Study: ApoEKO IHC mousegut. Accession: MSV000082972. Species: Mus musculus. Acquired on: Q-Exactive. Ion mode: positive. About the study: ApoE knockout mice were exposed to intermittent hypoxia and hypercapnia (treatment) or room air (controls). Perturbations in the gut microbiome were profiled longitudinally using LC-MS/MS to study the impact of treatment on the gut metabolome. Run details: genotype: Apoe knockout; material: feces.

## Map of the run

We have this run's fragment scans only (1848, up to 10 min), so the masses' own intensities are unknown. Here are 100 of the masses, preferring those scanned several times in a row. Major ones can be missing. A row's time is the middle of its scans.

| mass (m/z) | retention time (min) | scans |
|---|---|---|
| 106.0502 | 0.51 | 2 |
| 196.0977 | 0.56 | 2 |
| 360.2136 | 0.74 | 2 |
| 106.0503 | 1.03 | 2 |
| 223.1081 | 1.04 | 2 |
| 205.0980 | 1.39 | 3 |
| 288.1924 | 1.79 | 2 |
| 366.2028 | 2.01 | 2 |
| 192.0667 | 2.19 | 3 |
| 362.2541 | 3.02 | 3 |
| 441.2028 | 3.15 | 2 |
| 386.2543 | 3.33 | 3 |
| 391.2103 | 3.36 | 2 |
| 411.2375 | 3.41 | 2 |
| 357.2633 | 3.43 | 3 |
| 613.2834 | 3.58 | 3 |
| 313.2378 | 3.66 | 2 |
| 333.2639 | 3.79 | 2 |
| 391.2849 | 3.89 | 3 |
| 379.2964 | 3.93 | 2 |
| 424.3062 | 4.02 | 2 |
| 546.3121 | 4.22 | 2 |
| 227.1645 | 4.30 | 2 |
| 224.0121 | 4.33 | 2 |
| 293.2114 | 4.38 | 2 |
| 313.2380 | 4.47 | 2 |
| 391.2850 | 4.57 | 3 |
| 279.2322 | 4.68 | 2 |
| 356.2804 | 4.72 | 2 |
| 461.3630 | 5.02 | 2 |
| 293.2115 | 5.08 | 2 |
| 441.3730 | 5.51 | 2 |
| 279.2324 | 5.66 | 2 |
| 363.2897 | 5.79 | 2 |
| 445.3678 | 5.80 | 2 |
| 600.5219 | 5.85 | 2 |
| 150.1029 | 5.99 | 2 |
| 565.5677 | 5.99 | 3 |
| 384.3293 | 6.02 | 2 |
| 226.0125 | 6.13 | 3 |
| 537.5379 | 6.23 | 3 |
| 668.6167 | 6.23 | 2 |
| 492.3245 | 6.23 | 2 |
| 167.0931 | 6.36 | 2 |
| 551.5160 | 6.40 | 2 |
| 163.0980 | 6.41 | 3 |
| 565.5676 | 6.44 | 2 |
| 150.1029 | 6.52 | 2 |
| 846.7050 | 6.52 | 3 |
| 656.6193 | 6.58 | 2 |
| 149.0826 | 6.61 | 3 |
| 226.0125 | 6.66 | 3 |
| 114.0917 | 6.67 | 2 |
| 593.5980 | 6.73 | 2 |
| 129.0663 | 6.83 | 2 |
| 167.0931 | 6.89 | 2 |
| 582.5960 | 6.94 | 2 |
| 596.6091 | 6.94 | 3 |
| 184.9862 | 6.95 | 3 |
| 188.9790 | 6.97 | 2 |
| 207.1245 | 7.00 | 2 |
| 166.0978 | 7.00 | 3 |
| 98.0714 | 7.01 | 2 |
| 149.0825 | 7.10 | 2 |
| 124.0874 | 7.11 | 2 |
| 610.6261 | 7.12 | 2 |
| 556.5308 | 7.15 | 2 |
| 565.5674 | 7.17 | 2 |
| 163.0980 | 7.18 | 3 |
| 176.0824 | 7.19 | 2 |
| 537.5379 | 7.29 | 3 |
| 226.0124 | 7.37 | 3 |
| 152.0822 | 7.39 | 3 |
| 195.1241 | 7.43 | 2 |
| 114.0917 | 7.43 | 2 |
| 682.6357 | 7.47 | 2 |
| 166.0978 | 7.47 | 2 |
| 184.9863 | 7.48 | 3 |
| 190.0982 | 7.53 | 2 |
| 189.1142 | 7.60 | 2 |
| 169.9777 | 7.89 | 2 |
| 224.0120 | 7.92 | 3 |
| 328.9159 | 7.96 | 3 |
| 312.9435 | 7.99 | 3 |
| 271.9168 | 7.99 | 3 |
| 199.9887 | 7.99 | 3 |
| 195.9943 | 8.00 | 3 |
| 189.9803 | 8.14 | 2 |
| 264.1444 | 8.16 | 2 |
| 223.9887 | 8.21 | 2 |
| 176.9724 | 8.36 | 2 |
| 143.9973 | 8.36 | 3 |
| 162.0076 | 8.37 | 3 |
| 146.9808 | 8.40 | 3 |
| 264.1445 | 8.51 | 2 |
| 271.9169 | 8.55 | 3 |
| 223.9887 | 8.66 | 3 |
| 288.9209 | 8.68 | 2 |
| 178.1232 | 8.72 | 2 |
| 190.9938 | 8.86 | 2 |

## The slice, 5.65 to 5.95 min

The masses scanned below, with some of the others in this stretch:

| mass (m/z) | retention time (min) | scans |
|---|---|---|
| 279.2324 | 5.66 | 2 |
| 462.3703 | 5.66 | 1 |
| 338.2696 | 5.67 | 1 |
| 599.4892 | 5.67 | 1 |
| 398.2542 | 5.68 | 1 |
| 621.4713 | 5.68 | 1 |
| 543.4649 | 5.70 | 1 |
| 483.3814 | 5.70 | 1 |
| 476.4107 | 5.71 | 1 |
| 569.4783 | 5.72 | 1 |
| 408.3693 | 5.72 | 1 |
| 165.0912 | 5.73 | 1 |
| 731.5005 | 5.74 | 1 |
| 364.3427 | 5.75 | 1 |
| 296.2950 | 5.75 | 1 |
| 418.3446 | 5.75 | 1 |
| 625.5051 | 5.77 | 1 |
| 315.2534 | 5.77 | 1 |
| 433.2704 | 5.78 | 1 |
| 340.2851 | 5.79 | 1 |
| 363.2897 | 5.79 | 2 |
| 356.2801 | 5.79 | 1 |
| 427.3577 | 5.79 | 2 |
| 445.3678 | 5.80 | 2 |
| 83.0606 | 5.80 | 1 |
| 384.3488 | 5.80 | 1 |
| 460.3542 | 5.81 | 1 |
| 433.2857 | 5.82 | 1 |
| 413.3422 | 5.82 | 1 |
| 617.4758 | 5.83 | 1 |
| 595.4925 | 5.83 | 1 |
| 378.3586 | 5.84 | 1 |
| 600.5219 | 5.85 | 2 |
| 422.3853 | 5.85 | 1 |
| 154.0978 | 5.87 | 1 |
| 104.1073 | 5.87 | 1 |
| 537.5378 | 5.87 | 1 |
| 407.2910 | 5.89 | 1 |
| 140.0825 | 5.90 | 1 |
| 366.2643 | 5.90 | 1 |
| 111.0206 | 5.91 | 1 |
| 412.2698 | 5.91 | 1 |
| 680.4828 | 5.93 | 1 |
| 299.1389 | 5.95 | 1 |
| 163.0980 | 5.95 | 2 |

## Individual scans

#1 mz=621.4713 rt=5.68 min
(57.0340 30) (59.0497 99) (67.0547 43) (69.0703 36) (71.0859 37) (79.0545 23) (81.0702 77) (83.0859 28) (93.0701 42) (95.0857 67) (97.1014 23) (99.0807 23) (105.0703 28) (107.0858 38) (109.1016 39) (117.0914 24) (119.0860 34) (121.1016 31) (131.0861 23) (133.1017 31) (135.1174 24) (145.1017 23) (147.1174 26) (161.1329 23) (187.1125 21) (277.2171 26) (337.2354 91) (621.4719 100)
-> By mass alone: 161.1329 C12H17+, 147.1174 C11H15+, 145.1017 C11H13+, 135.1174 C10H15+, 133.1017 C10H13+, 131.0861 C10H11+, 121.1016 C9H13+, 119.0860 C9H11+, 117.0914 C6H13O2+, 109.1016 C8H13+, 107.0858 C8H11+, 105.0703 C8H9+, 99.0807 C6H11O+, 97.1014 C7H13+, 95.0857 C7H11+, 93.0701 C7H9+, 83.0859 C6H11+, 81.0702 C6H9+, 79.0545 C6H7+, 71.0859 C5H11+, 69.0703 C5H9+, 67.0547 C5H7+, 59.0497 C3H7O+, 57.0340 C3H5O+.

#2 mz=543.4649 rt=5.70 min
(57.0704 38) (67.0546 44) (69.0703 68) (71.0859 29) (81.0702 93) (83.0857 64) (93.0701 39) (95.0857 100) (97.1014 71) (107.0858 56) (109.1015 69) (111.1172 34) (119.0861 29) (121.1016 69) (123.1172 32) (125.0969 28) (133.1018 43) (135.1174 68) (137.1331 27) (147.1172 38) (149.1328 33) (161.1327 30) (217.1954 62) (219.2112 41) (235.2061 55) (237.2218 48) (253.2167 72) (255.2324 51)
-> By mass alone: 161.1327 C12H17+, 149.1328 C11H17+, 147.1172 C11H15+, 137.1331 C10H17+, 135.1174 C10H15+, 133.1018 C10H13+, 125.0969 C8H13O+, 123.1172 C9H15+, 121.1016 C9H13+, 119.0861 C9H11+, 111.1172 C8H15+, 109.1015 C8H13+, 107.0858 C8H11+, 97.1014 C7H13+, 95.0857 C7H11+, 93.0701 C7H9+, 83.0857 C6H11+, 81.0702 C6H9+, 71.0859 C5H11+, 69.0703 C5H9+, 67.0546 C5H7+, 57.0704 C4H9+.

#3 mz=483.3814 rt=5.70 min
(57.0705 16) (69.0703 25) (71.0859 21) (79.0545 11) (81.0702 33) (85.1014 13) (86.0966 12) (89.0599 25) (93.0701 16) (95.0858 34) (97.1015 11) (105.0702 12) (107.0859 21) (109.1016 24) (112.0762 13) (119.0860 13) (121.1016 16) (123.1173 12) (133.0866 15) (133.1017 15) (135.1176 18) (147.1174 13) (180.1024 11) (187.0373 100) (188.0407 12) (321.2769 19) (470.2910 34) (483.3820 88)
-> By mass alone: 147.1174 C11H15+, 135.1176 C10H15+, 133.1017 C10H13+, 133.0866 C6H13O3+, 123.1173 C9H15+, 121.1016 C9H13+, 119.0860 C9H11+, 112.0762 C6H10NO+, 109.1016 C8H13+, 107.0859 C8H11+, 105.0702 C8H9+, 97.1015 C7H13+, 95.0858 C7H11+, 93.0701 C7H9+, 89.0599 C4H9O2+, 86.0966 C5H12N+, 85.1014 C6H13+, 81.0702 C6H9+, 79.0545 C6H7+, 71.0859 C5H11+, 69.0703 C5H9+, 57.0705 C4H9+. Commonly read as 133.0866 (polyethylene glycol unit), 89.0599 (polyethylene glycol unit), though other structures fit.

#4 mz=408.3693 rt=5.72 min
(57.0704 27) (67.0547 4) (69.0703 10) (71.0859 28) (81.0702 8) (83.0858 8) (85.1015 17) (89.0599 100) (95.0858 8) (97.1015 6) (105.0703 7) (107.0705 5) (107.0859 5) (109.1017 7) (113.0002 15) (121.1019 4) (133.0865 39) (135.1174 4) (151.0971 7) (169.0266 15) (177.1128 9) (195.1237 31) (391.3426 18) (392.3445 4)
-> Tentatively 2-[2-[2-(2-tetradecoxyethoxy)ethoxy]ethoxy]ethanol, CCCCCCCCCCCCCCOCCOCCOCCOCCO or a related isomer (C22H46O5, [M+NH4]+).
Fragment ions:
57.0704 = C4H9+
67.0547 = C5H7+
69.0703 = C5H9+
71.0859 = C5H11+
81.0702 = C6H9+
83.0858 = C6H11+
85.1015 = C6H13+
95.0858 = C7H11+
97.1015 = C7H13+
105.0703 = C8H9+
107.0705 = C4H11O3+
107.0859 = C8H11+
109.1017 = C8H13+
121.1019 = C9H13+
135.1174 = C10H15+
151.0971 = C6H15O4+
195.1237 = C8H19O5+
391.3426 = C22H47O5+ (loss of NH3)

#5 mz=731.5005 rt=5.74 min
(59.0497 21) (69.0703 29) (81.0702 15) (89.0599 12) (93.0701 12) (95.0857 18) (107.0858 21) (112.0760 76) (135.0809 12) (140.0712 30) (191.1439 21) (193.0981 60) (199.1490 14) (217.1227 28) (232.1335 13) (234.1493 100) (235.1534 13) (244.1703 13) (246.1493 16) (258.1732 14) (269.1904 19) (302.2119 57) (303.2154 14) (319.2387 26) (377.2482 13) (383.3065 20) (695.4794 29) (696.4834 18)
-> Mass differences fit 2 H2O to 695.4794. Ranked ion formulas (unconfirmed): C45H67N2O6+, score 0.53. Top candidate: [M+H]+ of C45H66N2O6. Under C45H67N2O6+: fragments: 695.4794 C45H63N2O4+, 383.3065 C25H39N2O+, 377.2482 C26H33O2+, 319.2387 C19H31N2O2+, 302.2119 C19H28NO2+, 269.1904 C19H25O+, 246.1493 C15H20NO2+, 244.1703 C16H22NO+, 234.1493 C14H20NO2+, 232.1335 C14H18NO2+, 217.1227 C14H17O2+, 199.1490 C15H19+, 193.0981 C10H13N2O2+, 191.1439 C13H19O+, 140.0712 C7H10NO2+, 135.0809 C9H11O+, 112.0760 C6H10NO+, 107.0858 C8H11+, 95.0857 C7H11+, 93.0701 C7H9+, 81.0702 C6H9+, 69.0703 C5H9+, 59.0497 C3H7O+.

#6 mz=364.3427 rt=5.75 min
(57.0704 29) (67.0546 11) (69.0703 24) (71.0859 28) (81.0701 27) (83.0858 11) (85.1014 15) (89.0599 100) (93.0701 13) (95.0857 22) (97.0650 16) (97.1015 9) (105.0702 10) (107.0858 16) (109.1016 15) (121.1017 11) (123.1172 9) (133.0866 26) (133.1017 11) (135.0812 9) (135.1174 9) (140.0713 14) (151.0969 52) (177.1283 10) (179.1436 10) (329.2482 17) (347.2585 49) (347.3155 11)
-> Tentatively 2-[2-(2-tetradecoxyethoxy)ethoxy]ethanol, CCCCCCCCCCCCCCOCCOCCOCCO or a related isomer (C20H42O4, [M+NH4]+). Class: Organooxygen compounds. This scan alone may not settle the call.
Fragment ions:
57.0704 = C4H9+
67.0546 = C5H7+
69.0703 = C5H9+
71.0859 = C5H11+
81.0701 = C6H9+
83.0858 = C6H11+
85.1014 = C6H13+
93.0701 = C7H9+
95.0857 = C7H11+
97.0650 = C6H9O+
97.1015 = C7H13+
105.0702 = C8H9+
107.0858 = C8H11+
109.1016 = C8H13+
121.1017 = C9H13+
123.1172 = C9H15+
133.1017 = C10H13+
135.1174 = C10H15+
151.0969 = C6H15O4+
179.1436 = C12H19O+
347.3155 = C20H43O4+ (loss of NH3)

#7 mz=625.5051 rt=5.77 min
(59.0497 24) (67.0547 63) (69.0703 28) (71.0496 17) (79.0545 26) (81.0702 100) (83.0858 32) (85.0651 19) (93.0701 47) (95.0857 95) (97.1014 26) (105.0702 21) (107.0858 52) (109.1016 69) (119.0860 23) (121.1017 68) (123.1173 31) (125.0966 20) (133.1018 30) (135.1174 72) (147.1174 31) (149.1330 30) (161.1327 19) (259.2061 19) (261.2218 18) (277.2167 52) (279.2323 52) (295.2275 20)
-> Ranked ion formulas (unconfirmed): C37H69O7+, score 0.87. Top candidate: [M+H]+ of C37H68O7. Under C37H69O7+: assigned ions: 295.2275 C18H31O3+, 279.2323 C18H31O2+, 277.2167 C18H29O2+, 261.2218 C18H29O+, 259.2061 C18H27O+, 161.1327 C12H17+, 149.1330 C11H17+, 147.1174 C11H15+, 135.1174 C10H15+, 133.1018 C10H13+, 125.0966 C8H13O+, 123.1173 C9H15+, 121.1017 C9H13+, 119.0860 C9H11+, 109.1016 C8H13+, 107.0858 C8H11+, 105.0702 C8H9+, 97.1014 C7H13+, 95.0857 C7H11+, 93.0701 C7H9+, 85.0651 C5H9O+, 83.0858 C6H11+, 81.0702 C6H9+, 79.0545 C6H7+, 71.0496 C4H7O+, 69.0703 C5H9+, 67.0547 C5H7+, 59.0497 C3H7O+.

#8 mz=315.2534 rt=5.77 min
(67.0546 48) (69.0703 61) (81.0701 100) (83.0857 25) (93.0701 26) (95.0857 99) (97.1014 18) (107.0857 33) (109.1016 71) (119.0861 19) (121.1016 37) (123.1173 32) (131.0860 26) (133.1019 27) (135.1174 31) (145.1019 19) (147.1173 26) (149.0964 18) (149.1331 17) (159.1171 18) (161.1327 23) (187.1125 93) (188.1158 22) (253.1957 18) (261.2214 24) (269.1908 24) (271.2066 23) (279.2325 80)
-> Ion C18H35O4+, likely [M+H]+ of C18H34O4; structure open. Class: Fatty Acyls.
Fragment ions:
67.0546 = C5H7+
69.0703 = C5H9+
81.0701 = C6H9+
83.0857 = C6H11+
93.0701 = C7H9+
95.0857 = C7H11+
97.1014 = C7H13+
107.0857 = C8H11+
109.1016 = C8H13+
119.0861 = C9H11+
121.1016 = C9H13+
123.1173 = C9H15+
131.0860 = C10H11+
133.1019 = C10H13+
135.1174 = C10H15+
145.1019 = C11H13+
147.1173 = C11H15+
149.0964 = C10H13O+
149.1331 = C11H17+
159.1171 = C12H15+
161.1327 = C12H17+
261.2214 = C18H29O+ (loss of 3 H2O)
279.2325 = C18H31O2+ (loss of 2 H2O)

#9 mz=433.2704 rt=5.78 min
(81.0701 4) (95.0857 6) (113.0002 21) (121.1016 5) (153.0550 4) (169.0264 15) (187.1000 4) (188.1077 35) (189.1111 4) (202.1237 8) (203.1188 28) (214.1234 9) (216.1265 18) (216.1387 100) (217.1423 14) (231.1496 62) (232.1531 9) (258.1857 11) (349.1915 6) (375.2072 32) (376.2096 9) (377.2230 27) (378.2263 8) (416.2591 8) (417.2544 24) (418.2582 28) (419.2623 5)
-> By mass alone: 121.1016 C9H13+, 95.0857 C7H11+.

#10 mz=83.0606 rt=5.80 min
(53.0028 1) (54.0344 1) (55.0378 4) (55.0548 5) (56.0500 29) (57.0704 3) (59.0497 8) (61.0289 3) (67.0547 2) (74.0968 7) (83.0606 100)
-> Ion C4H7N2+, likely [M+H]+ of C4H6N2; structure open.

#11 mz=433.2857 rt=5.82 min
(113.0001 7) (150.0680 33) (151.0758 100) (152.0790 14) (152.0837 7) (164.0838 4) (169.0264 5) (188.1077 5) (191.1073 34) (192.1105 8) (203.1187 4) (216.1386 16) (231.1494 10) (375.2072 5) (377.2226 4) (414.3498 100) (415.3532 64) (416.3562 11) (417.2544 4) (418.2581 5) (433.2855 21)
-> Composition C28H37N2O2+; not identified further. This scan alone may not settle the call.
Fragment ions:
150.0680 = C9H10O2+•
151.0758 = C9H11O2+
188.1077 = C12H14NO+
191.1073 = C12H15O2+
203.1187 = C12H15N2O+
216.1386 = C14H18NO+
231.1494 = C14H19N2O+
375.2072 = C24H27N2O2+ (loss of C4H10)
377.2226 = C24H29N2O2+ (loss of C4H8)
417.2544 = C27H33N2O2+ (loss of CH4)
433.2855 = C28H37N2O2+ (precursor)

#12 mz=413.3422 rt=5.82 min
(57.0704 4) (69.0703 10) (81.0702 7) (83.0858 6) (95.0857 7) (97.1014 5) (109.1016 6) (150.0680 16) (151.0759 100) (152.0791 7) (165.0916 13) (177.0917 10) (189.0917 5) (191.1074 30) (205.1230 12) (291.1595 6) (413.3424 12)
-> Tentatively CC(C)=CCCC(C)CCCC(C)=CCCC1(C)CCc2cc(O)c(C)c(C)c2O1 or a related isomer (C28H44O2, [M+H]+).
Chance of each structure for C28H44O2 [M+H]+:
CC(C)=CCCC(C)CCCC(C)=CCCC1(C)CCc2cc(O)c(C)c(C)c2O1 38%
CC(=CCCC1(C)CCc2c(C)c(O)cc(C)c2O1)CCC=C(C)CCCC(C)C 19%
other 43%
Fragment ions:
57.0704 = C4H9+
69.0703 = C5H9+
81.0702 = C6H9+
83.0858 = C6H11+
95.0857 = C7H11+
97.1014 = C7H13+
109.1016 = C8H13+
150.0680 = C9H10O2+•
151.0759 = C9H11O2+
165.0916 = C10H13O2+
177.0917 = C11H13O2+
189.0917 = C12H13O2+
191.1074 = C12H15O2+
205.1230 = C13H17O2+
413.3424 = C28H45O2+ (precursor)

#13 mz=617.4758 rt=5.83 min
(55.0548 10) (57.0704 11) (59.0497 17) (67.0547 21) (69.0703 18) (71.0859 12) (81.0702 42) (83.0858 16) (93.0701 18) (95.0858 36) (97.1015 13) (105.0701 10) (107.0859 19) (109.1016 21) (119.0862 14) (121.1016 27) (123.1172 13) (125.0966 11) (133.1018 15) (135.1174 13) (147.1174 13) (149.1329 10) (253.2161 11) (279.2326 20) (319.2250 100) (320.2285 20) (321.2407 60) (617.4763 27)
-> Best ion formula, uncertain: C36H66NaO6+.
Fragment ions:
55.0548 = C4H7+
57.0704 = C4H9+
59.0497 = C3H7O+
67.0547 = C5H7+
69.0703 = C5H9+
71.0859 = C5H11+
81.0702 = C6H9+
83.0858 = C6H11+
93.0701 = C7H9+
95.0858 = C7H11+
97.1015 = C7H13+
105.0701 = C8H9+
107.0859 = C8H11+
109.1016 = C8H13+
119.0862 = C9H11+
121.1016 = C9H13+
123.1172 = C9H15+
125.0966 = C8H13O+
133.1018 = C10H13+
135.1174 = C10H15+
147.1174 = C11H15+
149.1329 = C11H17+
253.2161 = C16H29O2+
279.2326 = C18H31O2+
319.2250 = C18H32NaO3+
321.2407 = C18H34NaO3+
617.4763 = C36H66NaO6+ (precursor)

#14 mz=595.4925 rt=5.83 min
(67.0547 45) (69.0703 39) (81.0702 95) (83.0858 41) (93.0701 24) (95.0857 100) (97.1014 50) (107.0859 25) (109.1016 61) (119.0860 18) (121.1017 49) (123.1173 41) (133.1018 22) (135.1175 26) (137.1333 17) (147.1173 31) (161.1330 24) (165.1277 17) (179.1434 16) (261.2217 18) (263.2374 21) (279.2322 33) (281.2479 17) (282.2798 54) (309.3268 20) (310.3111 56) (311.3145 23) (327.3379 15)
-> Best ion formula, uncertain: C36H67O6+.
Fragment ions:
67.0547 = C5H7+
69.0703 = C5H9+
81.0702 = C6H9+
83.0858 = C6H11+
93.0701 = C7H9+
95.0857 = C7H11+
97.1014 = C7H13+
107.0859 = C8H11+
109.1016 = C8H13+
119.0860 = C9H11+
121.1017 = C9H13+
123.1173 = C9H15+
133.1018 = C10H13+
135.1175 = C10H15+
137.1333 = C10H17+
147.1173 = C11H15+
161.1330 = C12H17+
165.1277 = C11H17O+
179.1434 = C12H19O+
261.2217 = C18H29O+
263.2374 = C18H31O+
279.2322 = C18H31O2+
281.2479 = C18H33O2+

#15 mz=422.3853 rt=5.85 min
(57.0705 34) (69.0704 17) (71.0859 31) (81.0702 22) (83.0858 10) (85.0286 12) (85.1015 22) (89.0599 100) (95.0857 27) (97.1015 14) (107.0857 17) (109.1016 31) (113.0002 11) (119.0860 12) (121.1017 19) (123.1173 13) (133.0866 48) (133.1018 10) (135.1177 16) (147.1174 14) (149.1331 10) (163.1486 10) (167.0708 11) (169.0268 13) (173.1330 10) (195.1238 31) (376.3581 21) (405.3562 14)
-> Ion C23H52NO5+, likely [M+NH4]+ of C23H48O5; structure open.
Chance of each structure for C23H48O5 [M+NH4]+:
2-[2-[2-(2-pentadecoxyethoxy)ethoxy]ethoxy]ethanol, CCCCCCCCCCCCCCCOCCOCCOCCOCCO 48%
other 52%
Fragment ions:
57.0705 = C4H9+
69.0704 = C5H9+
71.0859 = C5H11+
81.0702 = C6H9+
83.0858 = C6H11+
85.0286 = C4H5O2+
85.1015 = C6H13+
95.0857 = C7H11+
97.1015 = C7H13+
107.0857 = C8H11+
109.1016 = C8H13+
119.0860 = C9H11+
121.1017 = C9H13+
123.1173 = C9H15+
133.1018 = C10H13+
135.1177 = C10H15+
147.1174 = C11H15+
149.1331 = C11H17+
163.1486 = C12H19+
173.1330 = C13H17+
195.1238 = C8H19O5+

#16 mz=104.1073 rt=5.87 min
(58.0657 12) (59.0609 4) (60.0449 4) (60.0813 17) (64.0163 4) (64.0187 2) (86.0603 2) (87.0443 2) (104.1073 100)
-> Tentatively Choline, C[N+](C)(C)CCO (C5H14NO, [M]+). Class: Organonitrogen compounds.
Chance of each structure for C5H14NO [M]+:
Choline, C[N+](C)(C)CCO 64%
other 36%
Fragment ions:
58.0657 = C3H8N+ (loss of C2H6O)
60.0449 = C2H6NO+ (loss of C3H8)
60.0813 = C3H10N+ (loss of C2H4O)
104.1073 = C5H14NO+ (precursor)

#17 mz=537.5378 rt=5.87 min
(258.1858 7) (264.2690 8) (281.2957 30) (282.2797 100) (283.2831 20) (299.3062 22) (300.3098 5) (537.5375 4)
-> Tentatively N-[2-(hexadecanoylamino)ethyl]hexadecanamide, CCCCCCCCCCCCCCCC(=O)NCCNC(=O)CCCCCCCCCCCCCCC or a related isomer (C34H68N2O2, [M+H]+). Class: Fatty Acyls.
Fragment ions:
264.2690 = C18H34N+
281.2957 = C18H37N2+
282.2797 = C18H36NO+
299.3062 = C18H39N2O+
537.5375 = C34H69N2O2+ (precursor)

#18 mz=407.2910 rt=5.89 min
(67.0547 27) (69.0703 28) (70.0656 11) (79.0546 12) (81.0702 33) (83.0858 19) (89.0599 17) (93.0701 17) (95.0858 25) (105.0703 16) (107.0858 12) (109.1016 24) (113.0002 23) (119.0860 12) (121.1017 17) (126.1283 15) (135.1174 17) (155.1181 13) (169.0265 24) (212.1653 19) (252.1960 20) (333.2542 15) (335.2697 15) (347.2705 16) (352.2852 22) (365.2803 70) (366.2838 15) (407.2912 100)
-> Best ion formula, uncertain: C23H39N2O4+. This ion alone may not settle the call.
Fragment ions:
67.0547 = C5H7+
69.0703 = C5H9+
70.0656 = C4H8N+
79.0546 = C6H7+
81.0702 = C6H9+
83.0858 = C6H11+
93.0701 = C7H9+
95.0858 = C7H11+
105.0703 = C8H9+
107.0858 = C8H11+
109.1016 = C8H13+
119.0860 = C9H11+
121.1017 = C9H13+
126.1283 = C8H16N+
135.1174 = C10H15+
155.1181 = C8H15N2O+
212.1653 = C12H22NO2+
252.1960 = C15H26NO2+
333.2542 = C20H33N2O2+ (loss of C3H6O2)
335.2697 = C20H35N2O2+ (loss of C3H4O2)
347.2705 = C21H35N2O2+ (loss of C2H4O2)
352.2852 = C21H38NO3+ (loss of C2HNO)
365.2803 = C21H37N2O3+ (loss of C2H2O)
407.2912 = C23H39N2O4+ (precursor)

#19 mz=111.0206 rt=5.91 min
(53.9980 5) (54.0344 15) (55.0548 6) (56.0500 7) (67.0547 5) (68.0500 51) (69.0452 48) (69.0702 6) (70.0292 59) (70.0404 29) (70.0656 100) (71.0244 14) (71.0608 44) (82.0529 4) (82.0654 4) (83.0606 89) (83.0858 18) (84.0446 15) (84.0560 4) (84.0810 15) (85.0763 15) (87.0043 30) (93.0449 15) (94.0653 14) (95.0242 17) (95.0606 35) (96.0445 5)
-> By mass alone: 95.0242 C4H3N2O+, 71.0244 C2H3N2O+.

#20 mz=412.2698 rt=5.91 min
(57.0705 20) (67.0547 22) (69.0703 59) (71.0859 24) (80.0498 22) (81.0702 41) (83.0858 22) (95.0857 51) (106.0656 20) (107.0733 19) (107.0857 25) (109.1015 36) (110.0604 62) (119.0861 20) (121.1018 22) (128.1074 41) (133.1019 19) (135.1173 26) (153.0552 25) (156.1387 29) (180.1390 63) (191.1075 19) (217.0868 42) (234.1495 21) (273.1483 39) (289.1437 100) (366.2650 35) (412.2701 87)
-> Mass differences fit CH2O2 to 366.2650. Ranked ion formulas (unconfirmed): C22H38NO6+, score 0.87. Top candidate: [M+H]+ of C22H37NO6. Under C22H38NO6+: fragment formulas: 366.2650 C21H36NO4+, 234.1495 C14H20NO2+, 217.0868 C13H13O3+, 191.1075 C12H15O2+, 180.1390 C11H18NO+, 156.1387 C9H18NO+, 153.0552 C8H9O3+, 135.1173 C10H15+, 133.1019 C10H13+, 128.1074 C7H14NO+, 121.1018 C9H13+, 119.0861 C9H11+, 110.0604 C6H8NO+, 109.1015 C8H13+, 107.0857 C8H11+, 106.0656 C7H8N+, 95.0857 C7H11+, 83.0858 C6H11+, 81.0702 C6H9+, 80.0498 C5H6N+, 71.0859 C5H11+, 69.0703 C5H9+, 67.0547 C5H7+, 57.0705 C4H9+.

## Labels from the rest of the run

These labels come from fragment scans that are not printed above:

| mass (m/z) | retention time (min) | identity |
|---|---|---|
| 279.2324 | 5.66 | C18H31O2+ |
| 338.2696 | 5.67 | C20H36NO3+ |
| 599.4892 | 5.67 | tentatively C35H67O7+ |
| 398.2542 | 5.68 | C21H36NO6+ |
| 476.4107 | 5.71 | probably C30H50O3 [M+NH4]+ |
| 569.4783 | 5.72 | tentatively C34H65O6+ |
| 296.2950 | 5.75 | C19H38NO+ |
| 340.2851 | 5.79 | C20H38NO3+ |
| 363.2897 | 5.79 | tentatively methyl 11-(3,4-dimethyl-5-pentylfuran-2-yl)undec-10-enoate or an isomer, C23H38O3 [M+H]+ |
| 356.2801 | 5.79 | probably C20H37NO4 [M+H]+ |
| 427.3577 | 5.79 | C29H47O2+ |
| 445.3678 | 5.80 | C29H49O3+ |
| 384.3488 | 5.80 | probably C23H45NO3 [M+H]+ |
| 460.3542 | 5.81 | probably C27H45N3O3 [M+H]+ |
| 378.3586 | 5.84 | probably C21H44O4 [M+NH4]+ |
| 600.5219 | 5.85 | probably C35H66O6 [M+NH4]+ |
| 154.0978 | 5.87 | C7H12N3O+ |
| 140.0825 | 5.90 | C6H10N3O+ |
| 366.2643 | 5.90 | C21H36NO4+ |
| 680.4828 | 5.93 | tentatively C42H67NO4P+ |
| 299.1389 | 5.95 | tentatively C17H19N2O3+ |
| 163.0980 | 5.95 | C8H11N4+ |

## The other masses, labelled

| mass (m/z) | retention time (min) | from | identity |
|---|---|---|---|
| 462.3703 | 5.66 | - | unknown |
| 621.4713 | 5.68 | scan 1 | unknown |
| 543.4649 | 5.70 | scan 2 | unknown |
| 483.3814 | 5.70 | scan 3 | unknown |
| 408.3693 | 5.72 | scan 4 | tentatively 2-[2-[2-(2-tetradecoxyethoxy)ethoxy]ethoxy]ethanol or an isomer, C22H46O5 [M+NH4]+, usually a lab contaminant |
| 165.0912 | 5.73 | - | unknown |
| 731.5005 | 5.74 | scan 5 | unknown |
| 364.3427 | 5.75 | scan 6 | tentatively 2-[2-(2-tetradecoxyethoxy)ethoxy]ethanol or an isomer, C20H42O4 [M+NH4]+, usually a lab contaminant |
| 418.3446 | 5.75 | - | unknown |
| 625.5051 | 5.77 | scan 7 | unknown |
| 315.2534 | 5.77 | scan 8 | probably C18H34O4 [M+H]+ |
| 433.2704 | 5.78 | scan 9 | unknown |
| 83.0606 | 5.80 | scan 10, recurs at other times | probably C4H6N2 [M+H]+ (perhaps background, or a peak's tail) |
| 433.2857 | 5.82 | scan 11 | probably C28H37N2O2+ |
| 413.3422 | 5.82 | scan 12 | tentatively CC(C)=CCCC(C)CCCC(C)=CCCC1(C)CCc2cc(O)c(C)c(C)c2O1 or an isomer, C28H44O2 [M+H]+ |
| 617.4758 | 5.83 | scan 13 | tentatively C36H66NaO6+ |
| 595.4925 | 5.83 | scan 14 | tentatively C36H67O6+ |
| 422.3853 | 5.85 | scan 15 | probably C23H48O5 [M+NH4]+ |
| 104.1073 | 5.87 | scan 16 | tentatively Choline, C5H14NO [M]+ |
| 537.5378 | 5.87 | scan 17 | tentatively N-[2-(hexadecanoylamino)ethyl]hexadecanamide or an isomer, C34H68N2O2 [M+H]+, usually a lab contaminant |
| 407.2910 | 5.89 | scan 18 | tentatively C23H39N2O4+ |
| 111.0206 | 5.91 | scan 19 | unknown |
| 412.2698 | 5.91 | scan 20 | unknown |